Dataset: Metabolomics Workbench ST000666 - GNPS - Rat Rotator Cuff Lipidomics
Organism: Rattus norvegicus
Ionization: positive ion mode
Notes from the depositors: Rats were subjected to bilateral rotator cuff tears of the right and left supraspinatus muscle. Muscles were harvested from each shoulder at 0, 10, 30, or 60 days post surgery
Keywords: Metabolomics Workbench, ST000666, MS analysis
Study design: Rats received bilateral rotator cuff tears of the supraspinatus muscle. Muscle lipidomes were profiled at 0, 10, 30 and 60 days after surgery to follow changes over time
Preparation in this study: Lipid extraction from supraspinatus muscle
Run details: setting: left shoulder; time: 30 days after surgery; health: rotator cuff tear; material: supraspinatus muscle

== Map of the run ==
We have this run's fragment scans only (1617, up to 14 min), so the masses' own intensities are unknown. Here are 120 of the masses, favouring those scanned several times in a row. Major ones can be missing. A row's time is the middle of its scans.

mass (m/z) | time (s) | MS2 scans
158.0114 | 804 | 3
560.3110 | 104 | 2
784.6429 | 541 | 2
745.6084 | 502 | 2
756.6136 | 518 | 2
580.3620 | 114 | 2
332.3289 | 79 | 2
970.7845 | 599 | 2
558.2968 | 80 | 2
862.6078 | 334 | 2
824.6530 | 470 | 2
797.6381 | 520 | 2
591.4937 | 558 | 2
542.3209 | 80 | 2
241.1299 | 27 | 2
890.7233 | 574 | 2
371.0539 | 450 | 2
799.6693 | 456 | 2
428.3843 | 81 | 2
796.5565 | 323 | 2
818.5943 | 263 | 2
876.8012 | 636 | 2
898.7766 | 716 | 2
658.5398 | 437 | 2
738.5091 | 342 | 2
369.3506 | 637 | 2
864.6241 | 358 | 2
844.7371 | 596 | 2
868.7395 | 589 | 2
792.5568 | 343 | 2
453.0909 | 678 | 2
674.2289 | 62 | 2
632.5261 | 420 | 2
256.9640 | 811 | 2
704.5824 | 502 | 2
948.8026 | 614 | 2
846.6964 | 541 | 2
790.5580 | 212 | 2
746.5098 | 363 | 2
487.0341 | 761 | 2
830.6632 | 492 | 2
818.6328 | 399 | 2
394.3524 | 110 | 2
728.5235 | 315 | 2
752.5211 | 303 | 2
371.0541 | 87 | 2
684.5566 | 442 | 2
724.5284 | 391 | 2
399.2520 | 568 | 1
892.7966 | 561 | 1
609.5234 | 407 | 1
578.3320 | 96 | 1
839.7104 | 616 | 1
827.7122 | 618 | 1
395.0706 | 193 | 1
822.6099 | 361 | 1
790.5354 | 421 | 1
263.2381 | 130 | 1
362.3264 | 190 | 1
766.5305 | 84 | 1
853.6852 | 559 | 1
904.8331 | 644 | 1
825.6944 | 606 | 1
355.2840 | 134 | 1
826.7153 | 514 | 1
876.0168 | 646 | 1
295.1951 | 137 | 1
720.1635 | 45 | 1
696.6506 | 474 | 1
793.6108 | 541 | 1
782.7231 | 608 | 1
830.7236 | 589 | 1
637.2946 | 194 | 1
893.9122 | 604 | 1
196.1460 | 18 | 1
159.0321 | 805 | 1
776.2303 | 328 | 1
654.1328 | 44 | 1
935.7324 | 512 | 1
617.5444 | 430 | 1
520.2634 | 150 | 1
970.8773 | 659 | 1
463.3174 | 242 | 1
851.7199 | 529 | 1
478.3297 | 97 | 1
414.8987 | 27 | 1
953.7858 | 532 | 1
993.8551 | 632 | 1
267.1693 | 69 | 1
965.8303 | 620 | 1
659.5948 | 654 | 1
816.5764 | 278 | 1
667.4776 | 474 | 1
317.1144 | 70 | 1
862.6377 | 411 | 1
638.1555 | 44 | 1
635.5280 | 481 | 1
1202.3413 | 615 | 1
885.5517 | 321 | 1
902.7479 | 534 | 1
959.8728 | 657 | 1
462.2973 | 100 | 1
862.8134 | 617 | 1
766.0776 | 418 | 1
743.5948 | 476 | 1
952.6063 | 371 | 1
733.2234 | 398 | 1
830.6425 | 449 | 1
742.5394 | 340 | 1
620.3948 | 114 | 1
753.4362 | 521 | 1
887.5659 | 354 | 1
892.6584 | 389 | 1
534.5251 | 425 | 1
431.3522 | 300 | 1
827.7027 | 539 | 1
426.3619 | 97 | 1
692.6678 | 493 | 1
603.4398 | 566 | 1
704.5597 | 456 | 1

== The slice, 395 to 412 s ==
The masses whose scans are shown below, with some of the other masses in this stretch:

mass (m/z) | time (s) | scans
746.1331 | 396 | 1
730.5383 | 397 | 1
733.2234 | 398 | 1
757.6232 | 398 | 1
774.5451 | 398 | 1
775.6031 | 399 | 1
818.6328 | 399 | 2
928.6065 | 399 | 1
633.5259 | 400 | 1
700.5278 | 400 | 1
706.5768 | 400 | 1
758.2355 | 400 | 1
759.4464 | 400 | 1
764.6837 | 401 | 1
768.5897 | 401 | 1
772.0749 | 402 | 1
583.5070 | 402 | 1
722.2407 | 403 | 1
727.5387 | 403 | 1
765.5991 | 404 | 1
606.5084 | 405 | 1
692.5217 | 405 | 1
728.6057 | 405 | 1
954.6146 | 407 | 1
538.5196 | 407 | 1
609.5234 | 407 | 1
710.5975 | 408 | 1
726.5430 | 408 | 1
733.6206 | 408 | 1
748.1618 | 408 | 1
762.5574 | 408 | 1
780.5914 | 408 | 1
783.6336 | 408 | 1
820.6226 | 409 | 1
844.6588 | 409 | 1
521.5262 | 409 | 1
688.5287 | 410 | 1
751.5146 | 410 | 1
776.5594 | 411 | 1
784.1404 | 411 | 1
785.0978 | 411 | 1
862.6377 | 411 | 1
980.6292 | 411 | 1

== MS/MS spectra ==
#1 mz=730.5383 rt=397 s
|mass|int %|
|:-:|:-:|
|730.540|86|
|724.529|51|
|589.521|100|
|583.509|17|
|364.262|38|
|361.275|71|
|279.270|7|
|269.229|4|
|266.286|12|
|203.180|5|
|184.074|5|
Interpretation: Ion formula C40H77NO8P+; adduct and structure open. Confidence 0.96.
Annotated peaks:
  m/z 184.074 C5H15NO4P+
  m/z 203.180 C15H23+
  m/z 266.286 C18H36N+
  m/z 279.270 C19H35O+
  m/z 361.275 C23H37O3+
  m/z 583.509 C39H67O3+
  m/z 589.521 C38H69O4+
  m/z 730.540 precursor

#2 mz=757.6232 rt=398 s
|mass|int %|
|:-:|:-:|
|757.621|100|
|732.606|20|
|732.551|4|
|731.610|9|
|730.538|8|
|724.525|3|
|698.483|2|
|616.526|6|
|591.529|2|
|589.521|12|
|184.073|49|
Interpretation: Lipid: SM 38:2;O2 (C43H85N2O6P, [M+H]+).
Annotated peaks:
  m/z 184.073 C5H15NO4P+
  m/z 731.610 C41H84N2O6P+ (loss of C2H2)
  m/z 757.621 precursor

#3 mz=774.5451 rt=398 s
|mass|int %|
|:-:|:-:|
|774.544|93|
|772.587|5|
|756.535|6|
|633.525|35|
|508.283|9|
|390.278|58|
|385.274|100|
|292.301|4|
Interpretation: Ion C45H77NO7P+, likely [M+H]+ of C45H76NO7P; structure open. Confidence 1.00.
Annotated peaks:
  m/z 292.301 C20H38N+
  m/z 385.274 C25H37O3+
  m/z 508.283 C27H43NO6P+
  m/z 633.525 C43H69O3+
  m/z 756.535 C45H75NO6P+ (loss of H2O)
  m/z 774.544 precursor

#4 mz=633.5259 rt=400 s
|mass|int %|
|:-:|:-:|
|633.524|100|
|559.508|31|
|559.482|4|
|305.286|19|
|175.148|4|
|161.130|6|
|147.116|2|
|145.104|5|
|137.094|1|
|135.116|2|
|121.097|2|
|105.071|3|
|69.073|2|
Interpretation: Low-mass fragments fit 135.116 C10H15+, 121.097 C4H13N2O2+, 105.071 C8H9+.

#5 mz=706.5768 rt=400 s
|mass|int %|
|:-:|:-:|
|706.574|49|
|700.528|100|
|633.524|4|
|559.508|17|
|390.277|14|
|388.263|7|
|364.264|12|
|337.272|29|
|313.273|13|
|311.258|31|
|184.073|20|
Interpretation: Tentative composition C39H81NO7P+. Confidence 0.78.
Annotated peaks:
  m/z 184.073 C5H15NO4P+
  m/z 311.258 C19H35O3+
  m/z 313.273 C19H37O3+
  m/z 337.272 C21H37O3+
  m/z 390.277 C20H41NO4P+
  m/z 559.508 C37H67O3+
  m/z 633.524 C36H74O6P+ (loss of C3H7NO)
  m/z 706.574 precursor

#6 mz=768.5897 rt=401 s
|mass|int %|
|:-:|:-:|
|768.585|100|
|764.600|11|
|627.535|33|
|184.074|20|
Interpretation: Level 3: PC O-36:4 | C44H82NO7P | [M+H]+. Sum composition; the individual chains are not resolved.
Annotated peaks:
  m/z 184.074 C5H15NO4P+
  m/z 627.535 C41H71O4+
  m/z 768.585 precursor

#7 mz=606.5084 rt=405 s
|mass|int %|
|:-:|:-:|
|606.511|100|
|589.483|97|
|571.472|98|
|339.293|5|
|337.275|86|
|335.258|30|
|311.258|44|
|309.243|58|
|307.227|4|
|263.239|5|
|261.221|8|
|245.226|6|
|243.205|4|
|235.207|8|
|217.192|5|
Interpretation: diacylglycerol; DG 34:4; C37H64O5; [M+NH4]+.
Annotated peaks:
  m/z 245.226 C18H29+
  m/z 261.221 C18H29O+
  m/z 307.227 C19H31O3+
  m/z 309.243 C19H33O3+
  m/z 311.258 C19H35O3+
  m/z 335.258 C21H35O3+
  m/z 337.275 C21H37O3+
  m/z 571.472 C37H63O4+ (loss of H2O + NH3)
  m/z 589.483 C37H65O5+ (loss of NH3)
  m/z 606.511 precursor

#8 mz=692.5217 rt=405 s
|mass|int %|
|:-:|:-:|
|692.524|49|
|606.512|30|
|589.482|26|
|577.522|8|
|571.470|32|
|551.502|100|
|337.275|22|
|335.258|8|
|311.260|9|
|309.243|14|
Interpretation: phosphatidylethanolamine; PE 32:0; C37H74NO8P; [M+H]+. Only the total of carbons and double bonds is known.
Annotated peaks:
  m/z 309.243 C19H33O3+
  m/z 335.258 C21H35O3+
  m/z 337.275 C21H37O3+
  m/z 551.502 C35H67O4+
  m/z 589.482 C37H65O5+
  m/z 606.512 C37H68NO5+
  m/z 692.524 precursor

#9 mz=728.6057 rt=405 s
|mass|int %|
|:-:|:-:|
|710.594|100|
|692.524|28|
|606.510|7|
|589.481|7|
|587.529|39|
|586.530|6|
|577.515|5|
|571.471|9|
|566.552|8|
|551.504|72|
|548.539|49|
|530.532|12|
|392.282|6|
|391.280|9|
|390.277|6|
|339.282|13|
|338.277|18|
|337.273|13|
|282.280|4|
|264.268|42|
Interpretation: Lipid: HexCer 18:1;O2/18:0 (C42H81NO8, [M+H]+). Double-bond positions are not determined.
Annotated peaks:
  m/z 264.268 C18H34N+
  m/z 282.280 C18H36NO+
  m/z 337.273 C21H37O3+
  m/z 530.532 C36H68NO+
  m/z 548.539 C36H70NO2+
  m/z 551.504 C35H67O4+
  m/z 566.552 C36H72NO3+
  m/z 710.594 C42H80NO7+ (loss of H2O)

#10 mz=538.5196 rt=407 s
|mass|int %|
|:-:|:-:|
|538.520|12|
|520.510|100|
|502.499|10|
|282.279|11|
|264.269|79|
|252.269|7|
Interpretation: Level 3: Cer 18:1;O2/16:0 | C34H67NO3 | [M+H]+. Double-bond positions are not determined.
Annotated peaks:
  m/z 252.269 C17H34N+
  m/z 264.269 C18H34N+
  m/z 282.279 C18H36NO+
  m/z 502.499 C34H64NO+ (loss of 2 H2O)
  m/z 520.510 C34H66NO2+ (loss of H2O)
  m/z 538.520 precursor

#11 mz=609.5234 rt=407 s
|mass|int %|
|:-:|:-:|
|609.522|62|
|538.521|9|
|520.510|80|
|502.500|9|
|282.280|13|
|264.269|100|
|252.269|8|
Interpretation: Tentative formulas, best first: C36H69N2O5+, score 0.12.

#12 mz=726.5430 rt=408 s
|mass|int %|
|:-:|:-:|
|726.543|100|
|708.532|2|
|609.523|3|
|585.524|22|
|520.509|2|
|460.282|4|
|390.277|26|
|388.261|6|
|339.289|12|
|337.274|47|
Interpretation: Ion formula C41H77NO7P+; adduct and structure open. Confidence 0.99.
Annotated peaks:
  m/z 337.274 C21H37O3+
  m/z 339.289 C21H39O3+
  m/z 388.261 C20H39NO4P+
  m/z 390.277 C20H41NO4P+
  m/z 460.282 C23H43NO6P+
  m/z 520.509 C34H66NO2+
  m/z 585.524 C39H69O3+
  m/z 708.532 C41H75NO6P+ (loss of H2O)
  m/z 726.543 precursor

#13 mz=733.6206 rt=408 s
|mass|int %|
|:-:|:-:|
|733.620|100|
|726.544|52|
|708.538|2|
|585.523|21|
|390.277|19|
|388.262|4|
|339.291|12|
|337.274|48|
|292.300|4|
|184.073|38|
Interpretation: [M+H]+ of SM 36:0;O2, C41H85N2O6P (rule-based lipid annotation). Only the total of carbons and double bonds is known.
Annotated peaks:
  m/z 184.073 C5H15NO4P+
  m/z 292.300 C20H38N+
  m/z 337.274 C21H37O3+
  m/z 733.620 precursor

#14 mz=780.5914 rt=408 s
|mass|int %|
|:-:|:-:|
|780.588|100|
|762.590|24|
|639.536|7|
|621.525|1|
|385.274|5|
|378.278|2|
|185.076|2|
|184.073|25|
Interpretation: Ion formula C45H83NO7P+; adduct and structure open. Confidence 0.92.
Annotated peaks:
  m/z 184.073 C5H15NO4P+
  m/z 385.274 C25H37O3+
  m/z 780.588 precursor

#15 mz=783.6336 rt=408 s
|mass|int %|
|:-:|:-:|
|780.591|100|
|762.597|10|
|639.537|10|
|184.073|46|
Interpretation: Ion formula C45H88N2O6P+; adduct and structure open.

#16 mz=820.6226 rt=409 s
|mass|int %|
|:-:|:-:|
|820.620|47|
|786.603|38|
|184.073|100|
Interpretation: Level 3: PC O-40:6 | C48H86NO7P | [M+H]+. Sum composition; the individual chains are not resolved.
Annotated peaks:
  m/z 184.073 C5H15NO4P+
  m/z 820.620 precursor

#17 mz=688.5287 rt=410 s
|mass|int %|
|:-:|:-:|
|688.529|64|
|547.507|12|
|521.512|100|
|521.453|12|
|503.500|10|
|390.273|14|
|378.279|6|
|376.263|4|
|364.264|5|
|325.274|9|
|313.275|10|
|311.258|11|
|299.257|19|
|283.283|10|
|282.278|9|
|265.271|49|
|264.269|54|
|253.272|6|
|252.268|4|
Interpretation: Ion C38H75NO7P+, likely [M+H]+ of C38H74NO7P; structure open. This scan alone may not settle the call. Confidence 0.82.
Annotated peaks:
  m/z 252.268 C17H34N+
  m/z 264.269 C18H34N+
  m/z 282.278 C18H36NO+
  m/z 299.257 C18H35O3+
  m/z 311.258 C19H35O3+
  m/z 313.275 C19H37O3+
  m/z 325.274 C20H37O3+
  m/z 364.264 C25H34NO+
  m/z 547.507 C36H67O3+
  m/z 688.529 precursor

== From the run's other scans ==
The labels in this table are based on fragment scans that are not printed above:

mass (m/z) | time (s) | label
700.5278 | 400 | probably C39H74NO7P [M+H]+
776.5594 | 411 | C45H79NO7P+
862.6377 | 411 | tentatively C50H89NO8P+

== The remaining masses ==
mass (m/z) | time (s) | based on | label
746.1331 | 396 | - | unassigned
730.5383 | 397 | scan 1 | C40H77NO8P+
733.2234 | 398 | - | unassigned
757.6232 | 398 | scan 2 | SM 38:2;O2, C43H85N2O6P [M+H]+
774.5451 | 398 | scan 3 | probably C45H76NO7P [M+H]+
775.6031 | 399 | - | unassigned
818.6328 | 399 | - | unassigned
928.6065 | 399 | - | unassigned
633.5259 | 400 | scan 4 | unassigned
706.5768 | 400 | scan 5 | tentatively C39H81NO7P+
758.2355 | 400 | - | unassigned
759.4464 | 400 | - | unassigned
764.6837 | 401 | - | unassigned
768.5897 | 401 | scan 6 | PC O-36:4, C44H82NO7P [M+H]+
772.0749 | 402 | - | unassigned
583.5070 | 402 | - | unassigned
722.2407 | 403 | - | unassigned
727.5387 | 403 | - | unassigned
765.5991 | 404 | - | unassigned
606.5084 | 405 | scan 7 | DG 34:4, C37H64O5 [M+NH4]+
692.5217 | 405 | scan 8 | PE 32:0, C37H74NO8P [M+H]+
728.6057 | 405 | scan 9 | HexCer 18:1;O2/18:0, C42H81NO8 [M+H]+
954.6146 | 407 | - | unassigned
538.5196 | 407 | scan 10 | Cer 18:1;O2/16:0, C34H67NO3 [M+H]+
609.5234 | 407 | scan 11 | unassigned
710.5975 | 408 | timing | probably [M+H-H2O]+ of the molecule that gives 728.6057 (HexCer 18:1;O2/18:0)
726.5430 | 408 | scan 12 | C41H77NO7P+
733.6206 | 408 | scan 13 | SM 36:0;O2, C41H85N2O6P [M+H]+
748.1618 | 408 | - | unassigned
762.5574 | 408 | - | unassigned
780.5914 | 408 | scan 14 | C45H83NO7P+
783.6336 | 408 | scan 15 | probably C45H88N2O6P+
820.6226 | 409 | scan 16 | PC O-40:6, C48H86NO7P [M+H]+
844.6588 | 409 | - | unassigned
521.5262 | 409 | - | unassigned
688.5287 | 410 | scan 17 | probably C38H74NO7P [M+H]+
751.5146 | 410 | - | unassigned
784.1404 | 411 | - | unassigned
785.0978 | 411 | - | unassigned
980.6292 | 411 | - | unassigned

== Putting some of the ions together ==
- At 405 s, 2 masses probably come from one molecule, HexCer 18:1;O2/18:0 (C42H81NO8): 728.6057 [M+H]+ and 710.5975 [M+H-H2O]+.